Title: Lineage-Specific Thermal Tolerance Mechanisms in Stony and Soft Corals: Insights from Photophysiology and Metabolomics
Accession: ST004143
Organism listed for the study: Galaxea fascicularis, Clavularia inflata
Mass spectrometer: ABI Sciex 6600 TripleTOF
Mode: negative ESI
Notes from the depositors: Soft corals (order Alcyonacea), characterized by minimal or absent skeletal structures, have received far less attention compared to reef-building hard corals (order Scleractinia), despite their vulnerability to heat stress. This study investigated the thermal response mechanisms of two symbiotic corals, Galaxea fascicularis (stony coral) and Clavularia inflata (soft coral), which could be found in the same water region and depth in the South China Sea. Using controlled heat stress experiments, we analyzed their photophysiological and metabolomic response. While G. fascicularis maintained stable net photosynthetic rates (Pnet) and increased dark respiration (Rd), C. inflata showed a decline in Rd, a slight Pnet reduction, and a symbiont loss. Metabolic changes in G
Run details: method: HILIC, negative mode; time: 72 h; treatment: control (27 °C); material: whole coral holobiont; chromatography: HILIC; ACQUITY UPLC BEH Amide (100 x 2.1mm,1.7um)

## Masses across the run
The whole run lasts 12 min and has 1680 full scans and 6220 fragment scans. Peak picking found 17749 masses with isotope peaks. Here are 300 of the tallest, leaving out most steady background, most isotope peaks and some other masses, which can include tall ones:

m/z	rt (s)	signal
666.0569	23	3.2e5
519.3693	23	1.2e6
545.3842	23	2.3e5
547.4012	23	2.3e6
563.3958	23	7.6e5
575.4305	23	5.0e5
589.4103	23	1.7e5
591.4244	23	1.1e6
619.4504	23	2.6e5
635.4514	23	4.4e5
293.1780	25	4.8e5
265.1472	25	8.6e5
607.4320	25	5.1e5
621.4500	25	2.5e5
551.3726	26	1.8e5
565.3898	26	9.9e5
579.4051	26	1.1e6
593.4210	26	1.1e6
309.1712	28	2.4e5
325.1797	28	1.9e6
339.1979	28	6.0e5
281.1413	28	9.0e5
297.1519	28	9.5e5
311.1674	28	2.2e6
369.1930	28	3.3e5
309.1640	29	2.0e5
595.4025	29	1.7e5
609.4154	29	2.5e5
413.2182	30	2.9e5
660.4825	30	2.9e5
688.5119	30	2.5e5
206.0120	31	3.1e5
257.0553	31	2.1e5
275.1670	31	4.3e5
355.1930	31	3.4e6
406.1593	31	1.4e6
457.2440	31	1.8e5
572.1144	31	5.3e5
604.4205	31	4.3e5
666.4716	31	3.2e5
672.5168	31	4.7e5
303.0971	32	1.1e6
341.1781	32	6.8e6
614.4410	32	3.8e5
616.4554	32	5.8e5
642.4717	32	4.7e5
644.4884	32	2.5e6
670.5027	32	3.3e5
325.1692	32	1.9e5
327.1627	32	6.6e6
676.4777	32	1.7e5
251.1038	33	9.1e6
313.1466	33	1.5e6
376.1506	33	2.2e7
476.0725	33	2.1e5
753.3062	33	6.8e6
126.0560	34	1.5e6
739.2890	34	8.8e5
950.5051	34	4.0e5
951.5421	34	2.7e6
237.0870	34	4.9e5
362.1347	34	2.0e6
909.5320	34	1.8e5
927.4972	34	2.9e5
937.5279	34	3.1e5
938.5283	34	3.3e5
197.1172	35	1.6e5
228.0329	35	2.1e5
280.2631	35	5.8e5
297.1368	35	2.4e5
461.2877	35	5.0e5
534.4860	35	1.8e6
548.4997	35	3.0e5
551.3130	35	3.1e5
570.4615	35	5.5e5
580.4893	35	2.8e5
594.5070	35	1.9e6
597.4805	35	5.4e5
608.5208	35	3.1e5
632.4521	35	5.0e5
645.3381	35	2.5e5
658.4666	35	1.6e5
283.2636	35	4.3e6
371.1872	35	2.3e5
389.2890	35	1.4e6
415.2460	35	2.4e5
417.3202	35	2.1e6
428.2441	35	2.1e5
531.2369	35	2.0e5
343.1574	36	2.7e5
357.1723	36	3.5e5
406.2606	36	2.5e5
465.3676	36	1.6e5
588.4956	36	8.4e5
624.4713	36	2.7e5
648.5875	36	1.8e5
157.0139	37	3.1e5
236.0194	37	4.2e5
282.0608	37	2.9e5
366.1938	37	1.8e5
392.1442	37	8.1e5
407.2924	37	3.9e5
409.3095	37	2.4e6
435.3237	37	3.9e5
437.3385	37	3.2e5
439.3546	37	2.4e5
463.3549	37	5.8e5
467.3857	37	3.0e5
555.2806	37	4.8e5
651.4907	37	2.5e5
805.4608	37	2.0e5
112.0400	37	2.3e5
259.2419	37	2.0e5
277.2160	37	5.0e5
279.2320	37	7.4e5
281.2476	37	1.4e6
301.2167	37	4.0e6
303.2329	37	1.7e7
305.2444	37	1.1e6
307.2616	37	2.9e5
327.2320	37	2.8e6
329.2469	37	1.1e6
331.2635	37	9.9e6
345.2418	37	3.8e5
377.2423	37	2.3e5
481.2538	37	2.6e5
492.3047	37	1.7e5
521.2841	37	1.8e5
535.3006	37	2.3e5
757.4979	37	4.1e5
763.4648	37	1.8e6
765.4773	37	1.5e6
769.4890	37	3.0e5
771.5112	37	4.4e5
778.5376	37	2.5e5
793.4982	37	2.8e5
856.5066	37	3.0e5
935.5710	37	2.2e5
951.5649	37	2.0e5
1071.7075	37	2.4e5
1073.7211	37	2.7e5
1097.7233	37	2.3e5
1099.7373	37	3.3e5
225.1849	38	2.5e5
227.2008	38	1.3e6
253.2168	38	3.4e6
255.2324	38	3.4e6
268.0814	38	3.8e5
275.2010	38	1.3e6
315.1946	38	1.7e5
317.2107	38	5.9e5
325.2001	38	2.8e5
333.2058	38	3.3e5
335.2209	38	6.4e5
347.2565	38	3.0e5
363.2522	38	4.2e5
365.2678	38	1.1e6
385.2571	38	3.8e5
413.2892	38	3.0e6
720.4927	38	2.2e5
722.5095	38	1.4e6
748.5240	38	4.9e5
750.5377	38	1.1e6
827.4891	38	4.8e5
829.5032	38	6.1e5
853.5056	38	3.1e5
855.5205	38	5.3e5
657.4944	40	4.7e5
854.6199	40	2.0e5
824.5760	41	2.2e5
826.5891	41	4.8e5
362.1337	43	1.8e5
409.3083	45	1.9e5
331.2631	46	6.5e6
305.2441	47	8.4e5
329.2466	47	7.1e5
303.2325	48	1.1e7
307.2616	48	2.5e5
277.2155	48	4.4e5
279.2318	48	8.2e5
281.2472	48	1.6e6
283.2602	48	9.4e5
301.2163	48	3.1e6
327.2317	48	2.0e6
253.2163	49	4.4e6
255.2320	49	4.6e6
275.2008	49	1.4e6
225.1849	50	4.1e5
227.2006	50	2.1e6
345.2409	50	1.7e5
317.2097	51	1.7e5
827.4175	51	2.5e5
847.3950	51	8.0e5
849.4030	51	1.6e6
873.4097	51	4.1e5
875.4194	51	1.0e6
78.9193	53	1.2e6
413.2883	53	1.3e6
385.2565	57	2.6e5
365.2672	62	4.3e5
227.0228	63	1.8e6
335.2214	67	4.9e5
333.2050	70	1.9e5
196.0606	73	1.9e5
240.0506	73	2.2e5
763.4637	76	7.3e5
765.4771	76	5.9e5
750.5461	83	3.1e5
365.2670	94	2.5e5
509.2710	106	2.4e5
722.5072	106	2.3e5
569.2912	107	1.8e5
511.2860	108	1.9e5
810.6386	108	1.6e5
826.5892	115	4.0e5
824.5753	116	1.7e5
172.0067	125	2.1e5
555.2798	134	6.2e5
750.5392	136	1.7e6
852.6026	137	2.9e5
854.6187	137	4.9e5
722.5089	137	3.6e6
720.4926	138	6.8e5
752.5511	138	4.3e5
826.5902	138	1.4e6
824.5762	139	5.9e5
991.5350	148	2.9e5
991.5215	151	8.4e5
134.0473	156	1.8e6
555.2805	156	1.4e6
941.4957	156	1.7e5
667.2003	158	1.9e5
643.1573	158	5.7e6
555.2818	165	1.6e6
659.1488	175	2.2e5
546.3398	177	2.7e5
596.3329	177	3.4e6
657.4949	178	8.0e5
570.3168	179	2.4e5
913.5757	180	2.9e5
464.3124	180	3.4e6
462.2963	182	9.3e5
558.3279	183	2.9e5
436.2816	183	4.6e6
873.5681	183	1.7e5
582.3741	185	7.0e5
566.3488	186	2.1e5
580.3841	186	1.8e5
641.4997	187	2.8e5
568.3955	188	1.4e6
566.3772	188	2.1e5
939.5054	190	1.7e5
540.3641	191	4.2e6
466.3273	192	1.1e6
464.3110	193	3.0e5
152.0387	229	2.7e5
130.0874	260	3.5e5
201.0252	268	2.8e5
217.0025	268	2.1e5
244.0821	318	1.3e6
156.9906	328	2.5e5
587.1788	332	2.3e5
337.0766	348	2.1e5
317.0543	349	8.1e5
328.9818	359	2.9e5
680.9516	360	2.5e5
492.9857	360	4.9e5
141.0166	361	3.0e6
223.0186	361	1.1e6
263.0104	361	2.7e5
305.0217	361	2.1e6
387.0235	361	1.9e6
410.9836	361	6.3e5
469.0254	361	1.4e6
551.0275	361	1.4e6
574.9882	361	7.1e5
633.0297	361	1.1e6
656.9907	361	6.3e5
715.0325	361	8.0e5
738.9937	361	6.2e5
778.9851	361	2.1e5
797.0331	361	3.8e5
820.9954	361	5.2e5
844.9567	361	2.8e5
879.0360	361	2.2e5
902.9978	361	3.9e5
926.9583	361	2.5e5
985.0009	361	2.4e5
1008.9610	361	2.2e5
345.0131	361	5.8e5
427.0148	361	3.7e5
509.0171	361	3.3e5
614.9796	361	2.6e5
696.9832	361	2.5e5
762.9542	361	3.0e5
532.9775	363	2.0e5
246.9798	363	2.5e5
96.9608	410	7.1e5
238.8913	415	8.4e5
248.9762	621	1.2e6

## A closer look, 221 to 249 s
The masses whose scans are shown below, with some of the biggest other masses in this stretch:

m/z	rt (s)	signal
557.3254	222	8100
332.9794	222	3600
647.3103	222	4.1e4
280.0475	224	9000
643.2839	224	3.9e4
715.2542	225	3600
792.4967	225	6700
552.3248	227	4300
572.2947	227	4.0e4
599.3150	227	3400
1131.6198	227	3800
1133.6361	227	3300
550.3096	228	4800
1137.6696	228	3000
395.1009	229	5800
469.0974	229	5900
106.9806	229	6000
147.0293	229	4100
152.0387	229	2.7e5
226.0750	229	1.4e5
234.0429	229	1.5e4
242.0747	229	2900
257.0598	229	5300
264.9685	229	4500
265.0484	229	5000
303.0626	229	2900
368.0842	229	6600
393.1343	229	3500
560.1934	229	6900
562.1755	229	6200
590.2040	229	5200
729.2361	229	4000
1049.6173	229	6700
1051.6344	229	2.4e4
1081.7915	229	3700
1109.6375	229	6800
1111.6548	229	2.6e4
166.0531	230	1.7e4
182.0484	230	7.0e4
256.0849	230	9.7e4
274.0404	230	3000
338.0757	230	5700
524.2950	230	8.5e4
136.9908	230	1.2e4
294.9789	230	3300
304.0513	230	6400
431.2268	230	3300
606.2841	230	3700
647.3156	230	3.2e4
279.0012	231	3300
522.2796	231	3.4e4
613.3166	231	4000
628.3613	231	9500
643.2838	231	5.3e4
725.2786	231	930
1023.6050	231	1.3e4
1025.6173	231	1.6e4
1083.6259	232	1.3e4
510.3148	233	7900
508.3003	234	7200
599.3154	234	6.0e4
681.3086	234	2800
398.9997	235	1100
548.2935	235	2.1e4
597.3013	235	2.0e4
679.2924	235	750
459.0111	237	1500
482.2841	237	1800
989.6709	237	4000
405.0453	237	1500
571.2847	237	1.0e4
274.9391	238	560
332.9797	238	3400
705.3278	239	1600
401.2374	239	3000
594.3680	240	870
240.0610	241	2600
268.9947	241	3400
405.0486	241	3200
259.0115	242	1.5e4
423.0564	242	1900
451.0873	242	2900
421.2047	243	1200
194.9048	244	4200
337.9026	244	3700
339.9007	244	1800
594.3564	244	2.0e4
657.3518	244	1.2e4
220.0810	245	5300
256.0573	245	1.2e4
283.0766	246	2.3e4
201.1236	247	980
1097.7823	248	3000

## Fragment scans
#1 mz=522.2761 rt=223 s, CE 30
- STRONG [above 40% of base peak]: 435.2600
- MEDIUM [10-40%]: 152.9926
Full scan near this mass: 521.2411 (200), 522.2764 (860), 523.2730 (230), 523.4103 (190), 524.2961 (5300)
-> Best ion formula, uncertain: C24H45NO9P-. This scan alone may not settle the call.

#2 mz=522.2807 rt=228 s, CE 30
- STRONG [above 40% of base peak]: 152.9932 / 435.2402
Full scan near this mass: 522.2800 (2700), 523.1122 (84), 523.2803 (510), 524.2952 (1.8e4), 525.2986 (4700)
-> Composition C24H45NO9P-; not identified further.

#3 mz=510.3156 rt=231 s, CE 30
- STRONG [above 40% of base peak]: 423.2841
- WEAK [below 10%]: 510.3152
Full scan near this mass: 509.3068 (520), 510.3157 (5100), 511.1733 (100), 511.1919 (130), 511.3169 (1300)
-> Likely the lipid LPS O-18:0 (C24H50NO8P, [M-H]-).
Peaks:
- 510.3152 precursor
- 423.2841 C21H44O6P- (C3H5NO2 lost)

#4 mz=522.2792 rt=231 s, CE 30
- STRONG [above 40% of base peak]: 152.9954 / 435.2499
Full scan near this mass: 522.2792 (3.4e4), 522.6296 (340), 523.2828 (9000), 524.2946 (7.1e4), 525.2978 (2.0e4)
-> Lipid LPS 18:1 (C24H46NO9P, [M-H]-); chains and positions are not fixed.
Peaks:
- 435.2499 C21H40O7P- (C3H5NO2 lost)
- 152.9954 C3H6O5P-

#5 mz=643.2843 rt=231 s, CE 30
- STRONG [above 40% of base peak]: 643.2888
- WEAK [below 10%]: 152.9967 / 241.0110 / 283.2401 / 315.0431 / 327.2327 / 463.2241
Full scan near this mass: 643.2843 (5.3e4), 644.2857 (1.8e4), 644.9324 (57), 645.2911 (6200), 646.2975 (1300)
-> lysophosphatidylinositol; LPI 22:6; C31H49O12P; [M-H]-.
Peaks:
- 643.2888 precursor
- 463.2241 C25H36O6P-
- 283.2401 C21H31-
- 152.9967 C3H6O5P-

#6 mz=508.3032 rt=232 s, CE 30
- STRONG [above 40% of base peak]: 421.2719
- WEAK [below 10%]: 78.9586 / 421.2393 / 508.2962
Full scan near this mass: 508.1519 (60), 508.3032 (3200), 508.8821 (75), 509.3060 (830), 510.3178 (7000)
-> Likely the lipid LPS O-18:1 (C24H48NO8P, [M-H]-).
Peaks:
- 421.2719 C21H42O6P- (C3H5NO2 lost)
- 78.9586 O3P-

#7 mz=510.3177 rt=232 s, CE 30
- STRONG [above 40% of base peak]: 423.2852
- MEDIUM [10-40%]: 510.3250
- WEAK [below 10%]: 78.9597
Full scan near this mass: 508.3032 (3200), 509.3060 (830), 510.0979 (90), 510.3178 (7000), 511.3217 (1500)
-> A weak lead: LPS O-18:0, C24H50NO8P, [M-H]-.
Peaks:
- 423.2852 C21H44O6P- (C3H5NO2 lost)
- 78.9597 O3P-

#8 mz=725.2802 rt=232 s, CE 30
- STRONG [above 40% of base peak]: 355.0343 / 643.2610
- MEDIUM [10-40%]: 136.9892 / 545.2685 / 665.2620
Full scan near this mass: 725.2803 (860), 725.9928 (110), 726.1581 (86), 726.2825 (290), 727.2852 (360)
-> Mass differences fit C2H4O2 to 665.2620. Ranked ion formulas (unconfirmed): C31H49O19-, score 0.60. If right, neutral C31H50O19, [M-H]-. Assuming C31H49O19-: assigned product ions: 665.2620 C29H45O17-, 643.2610 C30H43O15-, 545.2685 C30H41O9-.

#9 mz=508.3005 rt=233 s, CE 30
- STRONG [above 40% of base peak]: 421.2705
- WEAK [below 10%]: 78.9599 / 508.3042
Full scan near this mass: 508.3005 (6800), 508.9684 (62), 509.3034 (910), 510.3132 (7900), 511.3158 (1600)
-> Likely the lipid LPS O-18:1 (C24H48NO8P, [M-H]-).
Peaks:
- 508.3042 precursor
- 421.2705 C21H42O6P- (C3H5NO2 lost)
- 78.9599 O3P-

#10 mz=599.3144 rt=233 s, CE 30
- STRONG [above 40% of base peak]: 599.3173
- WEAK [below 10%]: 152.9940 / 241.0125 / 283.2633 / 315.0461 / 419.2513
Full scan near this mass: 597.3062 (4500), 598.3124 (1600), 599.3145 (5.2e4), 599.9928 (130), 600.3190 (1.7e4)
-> Level 3: LPI 18:0 | C27H53O12P | [M-H]-. Branching and the place of the chain on the backbone are not determined.
Peaks:
- 599.3173 precursor
- 419.2513 C21H40O6P-
- 283.2633 C18H35O2-
- 152.9940 C3H6O5P-

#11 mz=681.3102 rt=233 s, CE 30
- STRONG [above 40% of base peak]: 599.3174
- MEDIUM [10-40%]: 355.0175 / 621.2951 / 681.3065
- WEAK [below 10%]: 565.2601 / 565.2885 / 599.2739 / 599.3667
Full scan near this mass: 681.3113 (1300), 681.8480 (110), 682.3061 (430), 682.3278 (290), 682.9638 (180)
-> Mass differences fit C2H4O2 to 621.2951. Ranked ion formulas (unconfirmed): C34H49O14-, score 0.28.

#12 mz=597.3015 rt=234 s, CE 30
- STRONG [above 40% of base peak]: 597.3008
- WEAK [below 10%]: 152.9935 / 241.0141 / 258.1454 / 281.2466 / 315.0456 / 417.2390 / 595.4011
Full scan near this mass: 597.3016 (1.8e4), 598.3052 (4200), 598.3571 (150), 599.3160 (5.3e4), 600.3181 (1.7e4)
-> LPI 18:1, C27H51O12P, [M-H]-; lysophosphatidylinositol by its class-specific fragments. The chain is known only by its carbons and double bonds.
Peaks:
- 597.3008 precursor
- 417.2390 C21H38O6P-
- 281.2466 C18H33O2-

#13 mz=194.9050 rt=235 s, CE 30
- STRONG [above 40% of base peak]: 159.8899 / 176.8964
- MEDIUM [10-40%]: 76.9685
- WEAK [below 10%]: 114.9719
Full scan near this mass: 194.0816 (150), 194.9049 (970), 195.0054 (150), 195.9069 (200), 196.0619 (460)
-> Reads as inorganic or metal-containing ion.

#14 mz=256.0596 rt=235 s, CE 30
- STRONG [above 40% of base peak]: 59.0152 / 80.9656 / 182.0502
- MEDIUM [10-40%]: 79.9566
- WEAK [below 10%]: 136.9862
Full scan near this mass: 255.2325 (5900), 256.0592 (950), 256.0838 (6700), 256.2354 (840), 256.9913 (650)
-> Composition C8H15ClNO6-; not identified further. This scan alone may not settle the call. Much of the strong signal is not assigned to this ion. The spectrum may be mixed.

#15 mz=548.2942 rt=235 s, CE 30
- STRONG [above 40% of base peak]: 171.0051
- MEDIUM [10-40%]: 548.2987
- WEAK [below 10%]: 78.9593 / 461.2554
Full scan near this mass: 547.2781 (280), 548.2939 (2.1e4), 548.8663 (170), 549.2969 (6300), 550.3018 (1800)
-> A weak lead: LPS 20:2, C26H48NO9P, [M-H]-.
Peaks:
- 548.2987 precursor
- 171.0051 C3H8O6P-
- 78.9593 O3P-

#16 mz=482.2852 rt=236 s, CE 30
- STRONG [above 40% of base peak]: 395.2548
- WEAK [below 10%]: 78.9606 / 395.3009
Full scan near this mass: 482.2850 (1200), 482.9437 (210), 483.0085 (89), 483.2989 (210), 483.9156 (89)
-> Likely the lipid LPS O-16:0 (C22H46NO8P, [M-H]-).
Peaks:
- 395.2548 C19H40O6P- (C3H5NO2 lost)
- 78.9606 O3P-

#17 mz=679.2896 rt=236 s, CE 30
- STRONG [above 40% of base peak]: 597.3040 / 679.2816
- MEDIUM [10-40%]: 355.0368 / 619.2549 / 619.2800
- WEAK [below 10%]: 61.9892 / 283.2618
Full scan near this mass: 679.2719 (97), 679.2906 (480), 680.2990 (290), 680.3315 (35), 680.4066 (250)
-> Ranked ion formulas (unconfirmed): C29H47N2O16-, score 0.29.

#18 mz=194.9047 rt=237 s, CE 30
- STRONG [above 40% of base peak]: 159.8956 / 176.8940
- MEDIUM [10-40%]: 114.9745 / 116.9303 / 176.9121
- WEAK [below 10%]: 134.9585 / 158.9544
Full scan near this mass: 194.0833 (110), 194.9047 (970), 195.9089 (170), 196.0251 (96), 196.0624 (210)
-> Reads as inorganic or metal-containing ion.

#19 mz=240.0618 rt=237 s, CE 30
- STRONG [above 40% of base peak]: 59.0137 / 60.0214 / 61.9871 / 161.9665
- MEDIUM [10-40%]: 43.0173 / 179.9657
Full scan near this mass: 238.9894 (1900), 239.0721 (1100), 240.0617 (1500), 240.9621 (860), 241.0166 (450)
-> By mass alone: 59.0137 C2H3O2-, 43.0173 C2H3O-.

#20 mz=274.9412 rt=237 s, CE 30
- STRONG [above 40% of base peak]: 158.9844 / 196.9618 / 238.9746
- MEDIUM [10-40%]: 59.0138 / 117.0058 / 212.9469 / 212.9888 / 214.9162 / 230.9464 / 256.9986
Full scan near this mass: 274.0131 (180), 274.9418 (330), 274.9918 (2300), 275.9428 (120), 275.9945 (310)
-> By mass alone: 59.0138 C2H3O2-. The spectrum may be mixed.

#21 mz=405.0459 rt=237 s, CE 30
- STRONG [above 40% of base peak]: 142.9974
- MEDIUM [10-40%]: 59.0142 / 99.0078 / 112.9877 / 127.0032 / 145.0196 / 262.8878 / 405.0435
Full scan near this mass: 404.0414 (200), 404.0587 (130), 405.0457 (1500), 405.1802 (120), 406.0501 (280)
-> By mass alone: 142.9974 C5H3O5-, 59.0142 C2H3O2-.

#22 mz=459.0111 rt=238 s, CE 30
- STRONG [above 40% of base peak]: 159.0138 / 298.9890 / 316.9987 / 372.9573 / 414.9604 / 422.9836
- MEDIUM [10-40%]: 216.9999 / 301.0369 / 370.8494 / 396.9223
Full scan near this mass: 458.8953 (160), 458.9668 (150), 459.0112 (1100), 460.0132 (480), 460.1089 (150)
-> Reads as inorganic or metal-containing ion. This scan alone may not settle the call.

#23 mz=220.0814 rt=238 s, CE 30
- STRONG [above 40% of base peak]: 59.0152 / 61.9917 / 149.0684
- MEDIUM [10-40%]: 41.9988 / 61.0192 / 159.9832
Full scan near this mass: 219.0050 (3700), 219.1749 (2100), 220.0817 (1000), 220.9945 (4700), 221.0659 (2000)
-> Appears at about the same time as scan 14, and the two masses fit one molecule, C8H15NO6, as [M+Cl]- there and [M-H]- here. That would make the ion C8H14NO6-.
Peaks:
- 59.0152 C2H3O2-
- 41.9988 CNO-
Candidates, with the chance of each:
- N-Acetyl-D-Mannosamine, CC(=O)NC(C=O)C(O)C(O)C(O)CO as [M-H]-, p=15%
- 4-nitrocyclohexane-1,2-diol, O=[N+]([O-])C1CCC(O)C(O)C1 as [M+CH3COO]-, p=4%
- 5-nitrocyclohexane-1,3-diol, O=[N+]([O-])C1CC(O)CC(O)C1 as [M+CH3COO]-, p=3%
- other, p=78%

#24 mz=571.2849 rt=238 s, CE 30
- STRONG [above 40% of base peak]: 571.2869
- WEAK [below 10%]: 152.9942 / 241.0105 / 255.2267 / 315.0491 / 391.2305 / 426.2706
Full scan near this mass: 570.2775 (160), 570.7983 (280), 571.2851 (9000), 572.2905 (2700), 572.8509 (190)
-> Composition C25H48O12P-; not identified further. Likely class: Glycerophospholipids.
Peaks:
- 571.2869 precursor
- 391.2305 C19H35O8-
- 315.0491 C9H16O10P-
- 241.0105 C6H10O8P-
- 152.9942 C3H6O5P-

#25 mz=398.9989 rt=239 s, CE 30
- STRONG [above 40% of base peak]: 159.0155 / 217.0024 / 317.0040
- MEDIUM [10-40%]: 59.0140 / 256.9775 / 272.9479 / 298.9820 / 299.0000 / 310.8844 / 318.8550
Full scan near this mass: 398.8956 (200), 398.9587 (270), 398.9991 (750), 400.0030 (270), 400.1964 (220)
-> By mass alone: 59.0140 C2H3O2-. The spectrum may be mixed.

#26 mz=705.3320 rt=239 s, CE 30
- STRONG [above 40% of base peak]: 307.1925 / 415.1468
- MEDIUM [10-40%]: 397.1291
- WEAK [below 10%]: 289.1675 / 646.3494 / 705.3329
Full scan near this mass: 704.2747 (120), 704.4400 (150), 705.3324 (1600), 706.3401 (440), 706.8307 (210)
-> Ranked ion formulas (unconfirmed): C42H48F3O6-, score 0.84. If right, neutral C42H49F3O6, [M-H]-.

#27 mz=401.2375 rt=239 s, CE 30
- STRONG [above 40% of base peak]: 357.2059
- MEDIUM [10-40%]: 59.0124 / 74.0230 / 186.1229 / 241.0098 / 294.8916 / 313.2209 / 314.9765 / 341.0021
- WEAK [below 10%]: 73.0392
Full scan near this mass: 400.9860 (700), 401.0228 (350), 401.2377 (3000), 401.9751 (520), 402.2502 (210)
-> Likely formula C18H34N4O6 ([M-H]-, ion C18H33N4O6-). This scan alone may not settle the call.
Peaks:
- 357.2059 C17H29N2O6- (CH4N2 lost)
- 313.2209 C15H29N4O3- (C3H4O3 lost)
- 186.1229 C8H16N3O2-
- 73.0392 C2H5N2O-

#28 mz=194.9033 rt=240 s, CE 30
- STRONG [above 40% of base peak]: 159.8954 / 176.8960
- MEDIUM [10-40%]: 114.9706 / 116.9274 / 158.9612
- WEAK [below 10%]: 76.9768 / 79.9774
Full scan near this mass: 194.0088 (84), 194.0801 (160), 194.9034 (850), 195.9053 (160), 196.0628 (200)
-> Reads as inorganic or metal-containing ion.

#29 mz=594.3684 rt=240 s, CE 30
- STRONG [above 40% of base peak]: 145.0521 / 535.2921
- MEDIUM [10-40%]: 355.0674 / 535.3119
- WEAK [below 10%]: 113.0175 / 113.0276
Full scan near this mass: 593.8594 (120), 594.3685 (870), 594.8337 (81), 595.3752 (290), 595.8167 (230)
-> Best ion formula, uncertain: C29H57NO9P-. This scan alone may not settle the call.
Peaks:
- 145.0521 C6H9O4-

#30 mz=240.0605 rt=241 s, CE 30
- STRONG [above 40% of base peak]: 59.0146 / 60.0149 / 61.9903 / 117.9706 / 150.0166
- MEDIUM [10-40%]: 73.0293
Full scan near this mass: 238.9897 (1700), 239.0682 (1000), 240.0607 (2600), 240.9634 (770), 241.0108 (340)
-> By mass alone: 73.0293 C3H5O2-, 59.0146 C2H3O2-.

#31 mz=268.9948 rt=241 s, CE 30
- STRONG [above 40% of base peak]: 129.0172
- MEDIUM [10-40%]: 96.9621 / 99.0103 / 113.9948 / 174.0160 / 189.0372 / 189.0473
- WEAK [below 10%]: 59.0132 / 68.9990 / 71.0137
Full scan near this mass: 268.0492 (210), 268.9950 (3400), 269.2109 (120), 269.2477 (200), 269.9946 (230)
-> Likely formula C7H10O9S ([M-H]-, ion C7H9O9S-).
Peaks:
- 129.0172 C5H5O4-
- 99.0103 C4H3O3-
Candidates for C7H10O9S [M-H]-, with the chance of each:
- COC1=C(OS(=O)(=O)O)C(=O)OC1C(O)CO (in silico), p=13%
- COC1=C(OS(=O)(=O)O)C(C(O)CO)OC1=O (in silico), p=8%
- other, p=79%

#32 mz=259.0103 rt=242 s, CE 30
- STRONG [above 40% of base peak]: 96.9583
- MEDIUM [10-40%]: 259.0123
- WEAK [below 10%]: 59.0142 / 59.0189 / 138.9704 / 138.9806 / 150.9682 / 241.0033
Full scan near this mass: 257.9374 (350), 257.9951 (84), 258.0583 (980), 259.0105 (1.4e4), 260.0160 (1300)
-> Likely formula C6H12O9S ([M-H]-, ion C6H11O9S-).
Peaks:
- 259.0123 precursor
- 241.0033 C6H9O8S- (H2O lost)
- 138.9704 C2H3O5S-
- 96.9583 HO4S-
- 59.0142 C2H3O2-
Candidates for C6H12O9S [M-H]-, with the chance of each:
- galactose 6-sulfate, O=S(=O)(O)OCC1OC(O)C(O)C(O)C1O, p=43%
- glucose 6-sulfate, O=CC(O)C(O)C(O)C(O)COS(=O)(=O)O, p=13%
- 4-(Hydrogen sulfate)-galactopyranose, O=S(=O)(O)OC1C(CO)OC(O)C(O)C1O, p=7%
- 3-O-sulfo-galactopyranose, O=S(=O)(O)OC1C(O)C(O)OC(CO)C1O, p=5%
- O=S(=O)(O)OCC1OC(O)(CO)C(O)C1O, p=5%
- other, p=27%

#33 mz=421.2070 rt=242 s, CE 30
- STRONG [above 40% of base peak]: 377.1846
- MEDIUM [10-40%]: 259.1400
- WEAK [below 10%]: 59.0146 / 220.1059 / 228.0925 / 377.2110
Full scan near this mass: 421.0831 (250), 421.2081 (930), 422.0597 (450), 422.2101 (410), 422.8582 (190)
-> By mass alone: 59.0146 C2H3O2-. Ranked ion formulas (unconfirmed): C20H29N4O6-, score 0.25.

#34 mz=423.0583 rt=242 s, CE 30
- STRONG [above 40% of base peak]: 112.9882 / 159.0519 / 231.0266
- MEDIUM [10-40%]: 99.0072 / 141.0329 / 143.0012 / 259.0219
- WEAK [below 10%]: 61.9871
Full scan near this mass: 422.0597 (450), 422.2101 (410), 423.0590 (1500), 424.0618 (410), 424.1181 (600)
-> Ranked ion formulas (unconfirmed): C16H15N4O8S-, score 0.12.

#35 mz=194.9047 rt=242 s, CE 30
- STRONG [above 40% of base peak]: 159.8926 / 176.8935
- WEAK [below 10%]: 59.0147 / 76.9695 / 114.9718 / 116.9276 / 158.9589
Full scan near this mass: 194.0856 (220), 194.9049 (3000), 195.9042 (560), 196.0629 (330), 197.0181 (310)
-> Reads as inorganic or metal-containing ion.

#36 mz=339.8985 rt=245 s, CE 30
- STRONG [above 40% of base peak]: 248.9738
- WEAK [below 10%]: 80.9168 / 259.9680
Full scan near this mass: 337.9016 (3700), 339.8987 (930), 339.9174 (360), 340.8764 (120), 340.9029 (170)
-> Reads as inorganic or metal-containing ion. This scan alone may not settle the call.

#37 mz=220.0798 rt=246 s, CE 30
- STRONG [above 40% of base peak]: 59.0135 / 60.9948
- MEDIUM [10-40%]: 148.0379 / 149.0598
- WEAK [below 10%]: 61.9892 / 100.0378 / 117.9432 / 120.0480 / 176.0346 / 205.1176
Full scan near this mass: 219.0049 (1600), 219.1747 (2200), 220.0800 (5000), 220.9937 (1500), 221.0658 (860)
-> Elutes with scan 14, and the two masses fit one molecule, C8H15NO6, as [M+Cl]- there and [M-H]- here. So this ion is probably C8H14NO6-.
Peaks:
- 60.9948 CHO3-
- 59.0135 C2H3O2-
Candidates for C8H15NO6 [M-H]-, with the chance of each:
- N-Acetyl-D-Mannosamine, CC(=O)NC(C=O)C(O)C(O)C(O)CO, p=14%
- other, p=86%

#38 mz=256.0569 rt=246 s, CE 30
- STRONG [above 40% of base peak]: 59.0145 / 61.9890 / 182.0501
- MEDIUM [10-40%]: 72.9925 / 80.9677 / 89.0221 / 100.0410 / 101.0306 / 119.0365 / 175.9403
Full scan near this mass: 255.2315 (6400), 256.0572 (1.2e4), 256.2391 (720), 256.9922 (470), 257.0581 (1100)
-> Elutes with scan 37, and the two masses fit one molecule, C8H15NO6, as [M-H]- there and [M+Cl]- here. That would make the ion C8H15ClNO6-.
Peaks:
- 119.0365 C4H7O4-
- 100.0410 C4H6NO2-
- 72.9925 C2HO3-
- 59.0145 C2H3O2-

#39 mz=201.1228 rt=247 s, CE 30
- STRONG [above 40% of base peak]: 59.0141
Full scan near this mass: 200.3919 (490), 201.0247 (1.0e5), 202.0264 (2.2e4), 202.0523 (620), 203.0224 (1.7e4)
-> Best ion formula, uncertain: C9H17N2O3-. This scan alone may not settle the call. The spectrum may be mixed.
Peaks:
- 59.0141 C2H3O2-

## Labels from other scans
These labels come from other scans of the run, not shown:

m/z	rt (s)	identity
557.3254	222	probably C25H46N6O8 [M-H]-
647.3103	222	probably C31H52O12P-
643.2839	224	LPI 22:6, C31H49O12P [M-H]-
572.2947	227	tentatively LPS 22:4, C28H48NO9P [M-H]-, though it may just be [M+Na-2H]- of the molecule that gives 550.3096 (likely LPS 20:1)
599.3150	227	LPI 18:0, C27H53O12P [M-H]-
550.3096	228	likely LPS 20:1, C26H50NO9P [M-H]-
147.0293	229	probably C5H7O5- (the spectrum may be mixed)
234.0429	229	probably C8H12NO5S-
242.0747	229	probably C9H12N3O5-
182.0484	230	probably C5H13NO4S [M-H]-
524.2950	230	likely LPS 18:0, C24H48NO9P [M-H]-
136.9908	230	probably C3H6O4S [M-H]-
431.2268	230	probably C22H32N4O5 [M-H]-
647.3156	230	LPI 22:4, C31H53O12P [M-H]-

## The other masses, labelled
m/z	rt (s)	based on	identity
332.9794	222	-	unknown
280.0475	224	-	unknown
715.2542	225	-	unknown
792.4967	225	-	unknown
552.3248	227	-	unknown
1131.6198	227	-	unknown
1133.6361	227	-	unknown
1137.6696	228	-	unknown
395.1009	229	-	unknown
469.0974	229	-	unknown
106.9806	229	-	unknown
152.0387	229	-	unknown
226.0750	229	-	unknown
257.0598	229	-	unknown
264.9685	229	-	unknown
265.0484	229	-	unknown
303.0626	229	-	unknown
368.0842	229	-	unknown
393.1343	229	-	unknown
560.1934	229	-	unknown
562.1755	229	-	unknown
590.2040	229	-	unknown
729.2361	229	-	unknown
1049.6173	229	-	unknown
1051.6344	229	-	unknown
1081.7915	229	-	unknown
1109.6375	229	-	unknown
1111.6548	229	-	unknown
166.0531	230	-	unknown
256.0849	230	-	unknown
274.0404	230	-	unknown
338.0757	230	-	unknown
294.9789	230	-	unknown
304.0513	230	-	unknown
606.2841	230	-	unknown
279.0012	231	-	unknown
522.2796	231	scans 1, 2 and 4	LPS 18:1, C24H46NO9P [M-H]-
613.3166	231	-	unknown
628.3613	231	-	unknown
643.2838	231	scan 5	LPI 22:6, C31H49O12P [M-H]-
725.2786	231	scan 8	unknown
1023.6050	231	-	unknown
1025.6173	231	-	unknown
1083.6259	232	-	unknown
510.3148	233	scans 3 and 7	likely LPS O-18:0, C24H50NO8P [M-H]-
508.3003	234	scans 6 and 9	likely LPS O-18:1, C24H48NO8P [M-H]-
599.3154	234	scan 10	LPI 18:0, C27H53O12P [M-H]-
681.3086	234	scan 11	unknown
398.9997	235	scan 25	unknown
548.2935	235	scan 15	tentatively LPS 20:2, C26H48NO9P [M-H]-
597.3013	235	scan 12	LPI 18:1, C27H51O12P [M-H]-
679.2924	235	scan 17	unknown
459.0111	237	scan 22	probably an inorganic or metal-containing ion
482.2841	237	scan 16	likely LPS O-16:0, C22H46NO8P [M-H]-
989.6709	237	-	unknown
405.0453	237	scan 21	unknown
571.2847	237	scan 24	C25H48O12P-
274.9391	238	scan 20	unknown
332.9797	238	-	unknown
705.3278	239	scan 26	unknown
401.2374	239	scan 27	probably C18H34N4O6 [M-H]-
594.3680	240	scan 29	tentatively C29H57NO9P-
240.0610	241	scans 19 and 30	unknown
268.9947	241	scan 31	probably C7H10O9S [M-H]-
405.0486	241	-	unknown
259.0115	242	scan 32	probably C6H12O9S [M-H]-
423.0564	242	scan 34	unknown
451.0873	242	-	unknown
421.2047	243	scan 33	unknown
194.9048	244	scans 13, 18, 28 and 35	probably an inorganic or metal-containing ion
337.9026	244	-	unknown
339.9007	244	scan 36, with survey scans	probably an isotope peak of 337.9026
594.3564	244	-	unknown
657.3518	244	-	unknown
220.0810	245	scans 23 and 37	probably C8H15NO6 [M-H]-
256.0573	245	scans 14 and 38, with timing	probably [M+Cl]- of the molecule that gives 220.0810 (C8H15NO6)
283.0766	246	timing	probably [M+NO3]- of the molecule that gives 220.0810 (C8H15NO6)
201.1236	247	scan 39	tentatively C9H17N2O3- (the spectrum may be mixed)
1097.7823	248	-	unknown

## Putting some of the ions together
- At 245 s, 3 masses probably come from one molecule, C8H15NO6: 220.0810 [M-H]-, 256.0573 [M+Cl]- and 283.0766 [M+NO3]-.